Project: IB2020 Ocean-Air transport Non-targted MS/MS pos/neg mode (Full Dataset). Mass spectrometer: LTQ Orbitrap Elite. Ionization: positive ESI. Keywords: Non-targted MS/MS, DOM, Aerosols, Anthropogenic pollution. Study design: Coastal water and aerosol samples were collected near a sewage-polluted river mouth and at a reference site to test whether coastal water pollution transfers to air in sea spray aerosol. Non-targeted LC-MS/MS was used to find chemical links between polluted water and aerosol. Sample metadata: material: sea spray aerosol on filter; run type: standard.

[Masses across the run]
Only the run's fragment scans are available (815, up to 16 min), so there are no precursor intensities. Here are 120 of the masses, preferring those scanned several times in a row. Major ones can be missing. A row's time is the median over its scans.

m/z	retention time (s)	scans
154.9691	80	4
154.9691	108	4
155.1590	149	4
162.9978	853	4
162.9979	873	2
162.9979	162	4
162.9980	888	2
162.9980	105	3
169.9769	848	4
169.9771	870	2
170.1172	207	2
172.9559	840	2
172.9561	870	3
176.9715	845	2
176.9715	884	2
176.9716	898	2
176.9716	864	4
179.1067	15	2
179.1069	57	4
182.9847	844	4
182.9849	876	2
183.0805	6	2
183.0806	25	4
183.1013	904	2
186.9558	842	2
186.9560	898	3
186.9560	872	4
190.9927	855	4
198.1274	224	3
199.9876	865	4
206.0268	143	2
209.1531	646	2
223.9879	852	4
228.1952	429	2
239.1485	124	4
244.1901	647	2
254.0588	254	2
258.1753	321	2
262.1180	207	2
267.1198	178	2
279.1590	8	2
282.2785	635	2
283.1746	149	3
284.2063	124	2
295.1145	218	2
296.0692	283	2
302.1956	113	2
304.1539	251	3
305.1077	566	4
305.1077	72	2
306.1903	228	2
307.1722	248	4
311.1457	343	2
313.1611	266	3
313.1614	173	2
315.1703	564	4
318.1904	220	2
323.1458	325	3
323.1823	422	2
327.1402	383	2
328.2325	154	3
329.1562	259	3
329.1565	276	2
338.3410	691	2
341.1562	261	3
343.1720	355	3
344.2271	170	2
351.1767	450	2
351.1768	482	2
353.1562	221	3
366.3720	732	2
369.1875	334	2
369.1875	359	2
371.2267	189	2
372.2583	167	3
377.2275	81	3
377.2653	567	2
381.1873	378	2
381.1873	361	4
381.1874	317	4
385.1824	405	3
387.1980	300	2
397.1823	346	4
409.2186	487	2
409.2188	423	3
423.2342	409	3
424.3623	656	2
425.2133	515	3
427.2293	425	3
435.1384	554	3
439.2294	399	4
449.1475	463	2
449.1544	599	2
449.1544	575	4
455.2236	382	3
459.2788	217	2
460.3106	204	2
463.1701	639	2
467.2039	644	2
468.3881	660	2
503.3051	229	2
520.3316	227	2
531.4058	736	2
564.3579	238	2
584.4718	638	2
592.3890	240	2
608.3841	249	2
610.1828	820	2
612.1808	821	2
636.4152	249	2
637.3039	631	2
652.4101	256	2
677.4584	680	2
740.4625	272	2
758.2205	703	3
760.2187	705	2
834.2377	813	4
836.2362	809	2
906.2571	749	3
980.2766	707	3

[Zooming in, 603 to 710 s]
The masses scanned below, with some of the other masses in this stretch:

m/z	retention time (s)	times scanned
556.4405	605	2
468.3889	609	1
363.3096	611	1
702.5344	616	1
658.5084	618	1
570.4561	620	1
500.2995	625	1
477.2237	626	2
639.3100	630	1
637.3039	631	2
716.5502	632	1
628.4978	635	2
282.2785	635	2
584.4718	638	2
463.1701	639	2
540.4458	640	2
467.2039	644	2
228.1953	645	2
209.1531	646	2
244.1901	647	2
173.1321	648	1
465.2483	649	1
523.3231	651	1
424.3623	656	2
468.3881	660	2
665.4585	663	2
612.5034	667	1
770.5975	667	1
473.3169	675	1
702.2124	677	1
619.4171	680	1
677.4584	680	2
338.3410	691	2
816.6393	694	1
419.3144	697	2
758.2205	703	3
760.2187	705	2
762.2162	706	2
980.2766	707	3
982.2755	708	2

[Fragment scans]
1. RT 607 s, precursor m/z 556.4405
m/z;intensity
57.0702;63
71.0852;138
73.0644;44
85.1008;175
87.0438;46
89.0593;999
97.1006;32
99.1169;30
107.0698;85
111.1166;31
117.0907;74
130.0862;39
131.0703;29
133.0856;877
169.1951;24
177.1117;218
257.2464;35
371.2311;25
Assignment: [M+NH4]+ of C28H58O9; a weak lead is Octaethylene glycol monododecyl ether, CCCCCCCCCCCCOCCOCCOCCOCCOCCOCCOCCOCCO or something close to it. Likely class: Organooxygen compounds.
Fragment ions:
177.1117 C8H17O4+
133.0856 C6H13O3+
117.0907 C6H13O2+
107.0698 C4H11O3+
89.0593 C4H9O2+
87.0438 C4H7O2+
85.1008 C6H13+
73.0644 C4H9O+
71.0852 C5H11+
57.0702 C4H9+

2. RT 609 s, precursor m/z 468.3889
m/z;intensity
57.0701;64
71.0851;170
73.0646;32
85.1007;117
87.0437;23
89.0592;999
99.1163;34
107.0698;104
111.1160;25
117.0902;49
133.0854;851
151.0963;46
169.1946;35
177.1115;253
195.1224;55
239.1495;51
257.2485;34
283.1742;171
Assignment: C24H54NO7+; most likely C24H50O7 as [M+NH4]+. No structure assigned. Likely class: Organooxygen compounds.
Fragment ions:
283.1742 C12H27O7+ (loss of C12H27N)
195.1224 C8H19O5+
151.0963 C6H15O4+
117.0902 C6H13O2+
107.0698 C4H11O3+
85.1007 C6H13+
71.0851 C5H11+
57.0701 C4H9+
Chance of each structure for C24H50O7 [M+NH4]+:
0.38 Hexaethylene glycol monododecyl ether, CCCCCCCCCCCCOCCOCCOCCOCCOCCOCCO
0.05 CCCCCCCCCCC(C)OCCOCCOCCOCCOCCOCCO (in silico)
0.57 something else

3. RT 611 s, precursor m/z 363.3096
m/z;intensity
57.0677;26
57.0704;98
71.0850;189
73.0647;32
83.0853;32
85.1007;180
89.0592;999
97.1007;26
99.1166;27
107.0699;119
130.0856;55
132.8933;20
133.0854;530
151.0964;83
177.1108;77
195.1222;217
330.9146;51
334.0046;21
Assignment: [M+H]+ of C20H42O5; a weak lead is 3,6,9,12-Tetraoxatetracosan-1-ol, CCCCCCCCCCCCOCCOCCOCCOCCO or something close to it. Likely class: Organooxygen compounds.
Fragment ions:
195.1222 C8H19O5+ (loss of C12H24)
151.0964 C6H15O4+
107.0699 C4H11O3+
85.1007 C6H13+
71.0850 C5H11+
57.0704 C4H9+

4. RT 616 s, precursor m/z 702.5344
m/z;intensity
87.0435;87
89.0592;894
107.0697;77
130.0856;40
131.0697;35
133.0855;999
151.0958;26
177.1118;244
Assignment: Ion formula probably C35H76NO12+.
Fragment ions:
177.1118 C8H17O4+
133.0855 C6H13O3+
107.0697 C4H11O3+
89.0592 C4H9O2+
87.0435 C4H7O2+
Chance of each structure for C35H72O12 [M+NH4]+:
0.41 CCCCCCCCCCCCCOCCOCCOCCOCCOCCOCCOCCOCCOCCOCCOCCO
0.59 something else

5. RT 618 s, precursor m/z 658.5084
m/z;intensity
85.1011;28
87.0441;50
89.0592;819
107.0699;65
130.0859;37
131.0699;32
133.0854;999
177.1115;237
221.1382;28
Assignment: C33H72NO11+; most likely C33H68O11 as [M+NH4]+. No structure assigned. Likely class: Organooxygen compounds.
Fragment ions:
177.1115 C8H17O4+
133.0854 C6H13O3+
107.0699 C4H11O3+
89.0592 C4H9O2+
87.0441 C4H7O2+
Chance of each structure for C33H68O11 [M+NH4]+:
0.23 C13-Alcohol-10-ethoxylate, CCCCCCCCCCCCCOCCOCCOCCOCCOCCOCCOCCOCCOCCOCCO
0.20 CCCCCCCCCCCC(C)OCCOCCOCCOCCOCCOCCOCCOCCOCCOCCO
0.05 CC(C)CCCCCCCCCCOCCOCCOCCOCCOCCOCCOCCOCCOCCOCCO
0.52 something else

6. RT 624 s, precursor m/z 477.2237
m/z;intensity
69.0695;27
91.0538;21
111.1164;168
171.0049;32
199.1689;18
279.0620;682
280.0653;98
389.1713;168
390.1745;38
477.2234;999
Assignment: [M+Na]+ of C27H34O6; a weak lead is CC(C)C(=O)OCC(C)(C)C(OC(=O)c1ccccc1C(=O)OCc1ccccc1)C(C)C or something close to it. Likely class: Benzene and substituted derivatives.
Fragment ions:
477.2234 precursor
389.1713 C23H26NaO4+ (loss of C4H8O2)
279.0620 C15H12NaO4+ (loss of C12H22O2)
111.1164 C8H15+

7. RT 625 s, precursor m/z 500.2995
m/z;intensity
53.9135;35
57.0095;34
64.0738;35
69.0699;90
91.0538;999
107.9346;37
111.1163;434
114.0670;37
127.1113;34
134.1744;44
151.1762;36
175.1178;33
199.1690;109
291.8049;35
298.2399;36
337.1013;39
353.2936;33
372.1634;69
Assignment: C29H42NO6+; most likely C29H38O6 as [M+NH4]+. No structure assigned. Likely class: Benzene and substituted derivatives.
Fragment ions:
199.1690 C12H23O2+
111.1163 C8H15+
91.0538 C7H7+
69.0699 C5H9+

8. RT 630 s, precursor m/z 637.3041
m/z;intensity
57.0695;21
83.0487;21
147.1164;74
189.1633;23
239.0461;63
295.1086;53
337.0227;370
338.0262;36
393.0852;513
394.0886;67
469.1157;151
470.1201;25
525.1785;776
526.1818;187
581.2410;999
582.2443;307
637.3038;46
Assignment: Ion formula probably C33H51O8P2+.
Fragment ions:
637.3038 precursor
581.2410 C29H43O8P2+ (loss of C4H8)
525.1785 C25H35O8P2+ (loss of C8H16)
469.1157 C21H27O8P2+ (loss of C12H24)
393.0852 C15H23O8P2+
337.0227 C11H15O8P2+
295.1086 C15H20O4P+
239.0461 C11H12O4P+
147.1164 C11H15+
Chance of each structure for C33H50O8P2 [M+H]+:
0.47 CC(C)(C)c1ccc(OP2(=O)OCC3(CO2)COP(=O)(Oc2ccc(C(C)(C)C)cc2C(C)(C)C)OC3)c(C(C)(C)C)c1
0.53 something else

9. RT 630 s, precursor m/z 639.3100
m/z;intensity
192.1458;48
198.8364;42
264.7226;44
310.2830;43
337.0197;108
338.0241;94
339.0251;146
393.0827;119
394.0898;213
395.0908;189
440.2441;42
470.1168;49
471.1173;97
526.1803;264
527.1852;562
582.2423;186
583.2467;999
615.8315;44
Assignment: Ion formula probably C33H51O8P2+. The selected precursor is its M+2 isotope peak.

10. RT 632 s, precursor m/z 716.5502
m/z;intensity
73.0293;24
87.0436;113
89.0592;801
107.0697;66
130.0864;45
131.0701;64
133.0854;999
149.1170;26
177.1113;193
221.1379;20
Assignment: C36H78NO12+; most likely C36H74O12 as [M+NH4]+. No structure assigned. Likely class: Organooxygen compounds.
Fragment ions:
177.1113 C8H17O4+
133.0854 C6H13O3+
131.0701 C6H11O3+
107.0697 C4H11O3+
89.0592 C4H9O2+
87.0436 C4H7O2+
Chance of each structure for C36H74O12 [M+NH4]+:
0.46 CCCCCCCCCCCCCCOCCOCCOCCOCCOCCOCCOCCOCCOCCOCCOCCO
0.54 something else

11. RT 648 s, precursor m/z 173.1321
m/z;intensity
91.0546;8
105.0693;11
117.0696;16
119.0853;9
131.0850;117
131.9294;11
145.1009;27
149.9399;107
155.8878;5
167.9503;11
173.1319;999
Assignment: The ion is C13H17+.
Fragment ions:
173.1319 precursor
145.1009 C11H13+ (loss of C2H4)
131.0850 C10H11+ (loss of C3H6)
119.0853 C9H11+ (loss of C4H6)
117.0696 C9H9+ (loss of C4H8)
105.0693 C8H9+ (loss of C5H8)
91.0546 C7H7+ (loss of C6H10)

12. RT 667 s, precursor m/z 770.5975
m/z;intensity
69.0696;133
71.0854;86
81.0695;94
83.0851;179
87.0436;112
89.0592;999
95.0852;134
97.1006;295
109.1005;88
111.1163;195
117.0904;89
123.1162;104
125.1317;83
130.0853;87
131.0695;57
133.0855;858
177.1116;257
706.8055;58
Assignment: C40H84NO12+; most likely C40H80O12 as [M+NH4]+. No structure assigned. Likely class: Organooxygen compounds.
Fragment ions:
177.1116 C8H17O4+
133.0855 C6H13O3+
131.0695 C6H11O3+
125.1317 C9H17+
123.1162 C9H15+
117.0904 C6H13O2+
111.1163 C8H15+
109.1005 C8H13+
97.1006 C7H13+
95.0852 C7H11+
89.0592 C4H9O2+
87.0436 C4H7O2+
83.0851 C6H11+
81.0695 C6H9+
71.0854 C5H11+
69.0696 C5H9+
Chance of each structure for C40H80O12 [M+NH4]+:
0.20 CCCCCCCCC=CCCCCCCCCOCCOCCOCCOCCOCCOCCOCCOCCOCCOCCOCCO (in silico)
0.80 something else

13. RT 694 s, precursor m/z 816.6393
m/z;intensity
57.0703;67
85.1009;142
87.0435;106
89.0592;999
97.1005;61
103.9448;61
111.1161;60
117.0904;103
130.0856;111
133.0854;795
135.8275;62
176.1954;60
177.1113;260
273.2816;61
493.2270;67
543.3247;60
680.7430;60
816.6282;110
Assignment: C42H90NO13+; most likely C42H86O13 as [M+NH4]+. No structure assigned. Likely class: Organooxygen compounds.
Fragment ions:
816.6282 precursor
177.1113 C8H17O4+
133.0854 C6H13O3+
117.0904 C6H13O2+
111.1161 C8H15+
97.1005 C7H13+
89.0592 C4H9O2+
87.0435 C4H7O2+
85.1009 C6H13+
57.0703 C4H9+
Chance of each structure for C42H86O13 [M+NH4]+:
0.48 CCCCCCCCCCCCCCCCCCOCCOCCOCCOCCOCCOCCOCCOCCOCCOCCOCCOCCO
0.03 CCCCCCCCC(CCCCCCCC)COCCOCCOCCOCCOCCOCCOCCOCCOCCOCCOCCOCCO
0.49 something else

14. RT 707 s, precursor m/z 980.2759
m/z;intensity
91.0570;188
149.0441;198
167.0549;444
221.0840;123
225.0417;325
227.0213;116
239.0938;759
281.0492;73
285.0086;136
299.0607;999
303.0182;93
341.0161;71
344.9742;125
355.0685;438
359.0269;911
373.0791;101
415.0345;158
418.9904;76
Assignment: Likely siloxane background ion.

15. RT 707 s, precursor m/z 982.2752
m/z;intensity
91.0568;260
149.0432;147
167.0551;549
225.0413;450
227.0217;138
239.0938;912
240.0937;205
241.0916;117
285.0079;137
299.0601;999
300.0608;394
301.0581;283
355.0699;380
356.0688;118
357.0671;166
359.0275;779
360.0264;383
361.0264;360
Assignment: Likely siloxane background ion.

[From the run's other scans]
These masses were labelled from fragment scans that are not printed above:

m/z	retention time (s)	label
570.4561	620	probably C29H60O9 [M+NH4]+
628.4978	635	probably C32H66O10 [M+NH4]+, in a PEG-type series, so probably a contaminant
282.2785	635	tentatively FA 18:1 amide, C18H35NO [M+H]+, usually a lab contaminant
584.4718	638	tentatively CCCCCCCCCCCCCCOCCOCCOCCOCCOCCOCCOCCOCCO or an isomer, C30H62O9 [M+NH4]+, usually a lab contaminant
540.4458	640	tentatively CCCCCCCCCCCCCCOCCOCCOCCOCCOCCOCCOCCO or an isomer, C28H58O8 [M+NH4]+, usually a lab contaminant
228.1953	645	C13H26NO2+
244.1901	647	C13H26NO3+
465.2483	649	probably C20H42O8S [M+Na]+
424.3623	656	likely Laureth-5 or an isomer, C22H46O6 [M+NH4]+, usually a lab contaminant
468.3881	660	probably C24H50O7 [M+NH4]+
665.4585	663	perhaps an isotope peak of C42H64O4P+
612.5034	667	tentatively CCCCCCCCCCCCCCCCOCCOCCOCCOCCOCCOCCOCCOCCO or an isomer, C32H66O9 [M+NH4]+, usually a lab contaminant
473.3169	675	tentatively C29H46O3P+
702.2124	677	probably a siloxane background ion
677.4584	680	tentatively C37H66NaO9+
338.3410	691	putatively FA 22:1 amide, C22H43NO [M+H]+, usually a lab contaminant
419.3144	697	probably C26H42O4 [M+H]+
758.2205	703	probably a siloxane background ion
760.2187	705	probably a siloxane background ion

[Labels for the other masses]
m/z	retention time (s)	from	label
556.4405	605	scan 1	tentatively Octaethylene glycol monododecyl ether or an isomer, C28H58O9 [M+NH4]+, usually a lab contaminant
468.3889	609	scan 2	probably C24H50O7 [M+NH4]+
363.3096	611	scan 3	tentatively 3,6,9,12-Tetraoxatetracosan-1-ol or an isomer, C20H42O5 [M+H]+, usually a lab contaminant
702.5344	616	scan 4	tentatively C35H76NO12+
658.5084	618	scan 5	probably C33H68O11 [M+NH4]+
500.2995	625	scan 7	probably C29H38O6 [M+NH4]+
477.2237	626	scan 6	tentatively CC(C)C(=O)OCC(C)(C)C(OC(=O)c1ccccc1C(=O)OCc1ccccc1)C(C)C or an isomer, C27H34O6 [M+Na]+, usually a lab contaminant
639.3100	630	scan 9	perhaps an isotope peak of C33H51O8P2+
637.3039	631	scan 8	tentatively C33H51O8P2+
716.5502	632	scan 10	probably C36H74O12 [M+NH4]+, in a PEG-type series, so probably a contaminant
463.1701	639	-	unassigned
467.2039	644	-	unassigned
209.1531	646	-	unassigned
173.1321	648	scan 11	C13H17+
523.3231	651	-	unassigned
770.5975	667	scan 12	probably C40H80O12 [M+NH4]+
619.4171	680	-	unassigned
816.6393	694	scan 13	probably C42H86O13 [M+NH4]+
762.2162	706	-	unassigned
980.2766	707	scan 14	probably a siloxane background ion
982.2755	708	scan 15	probably a siloxane background ion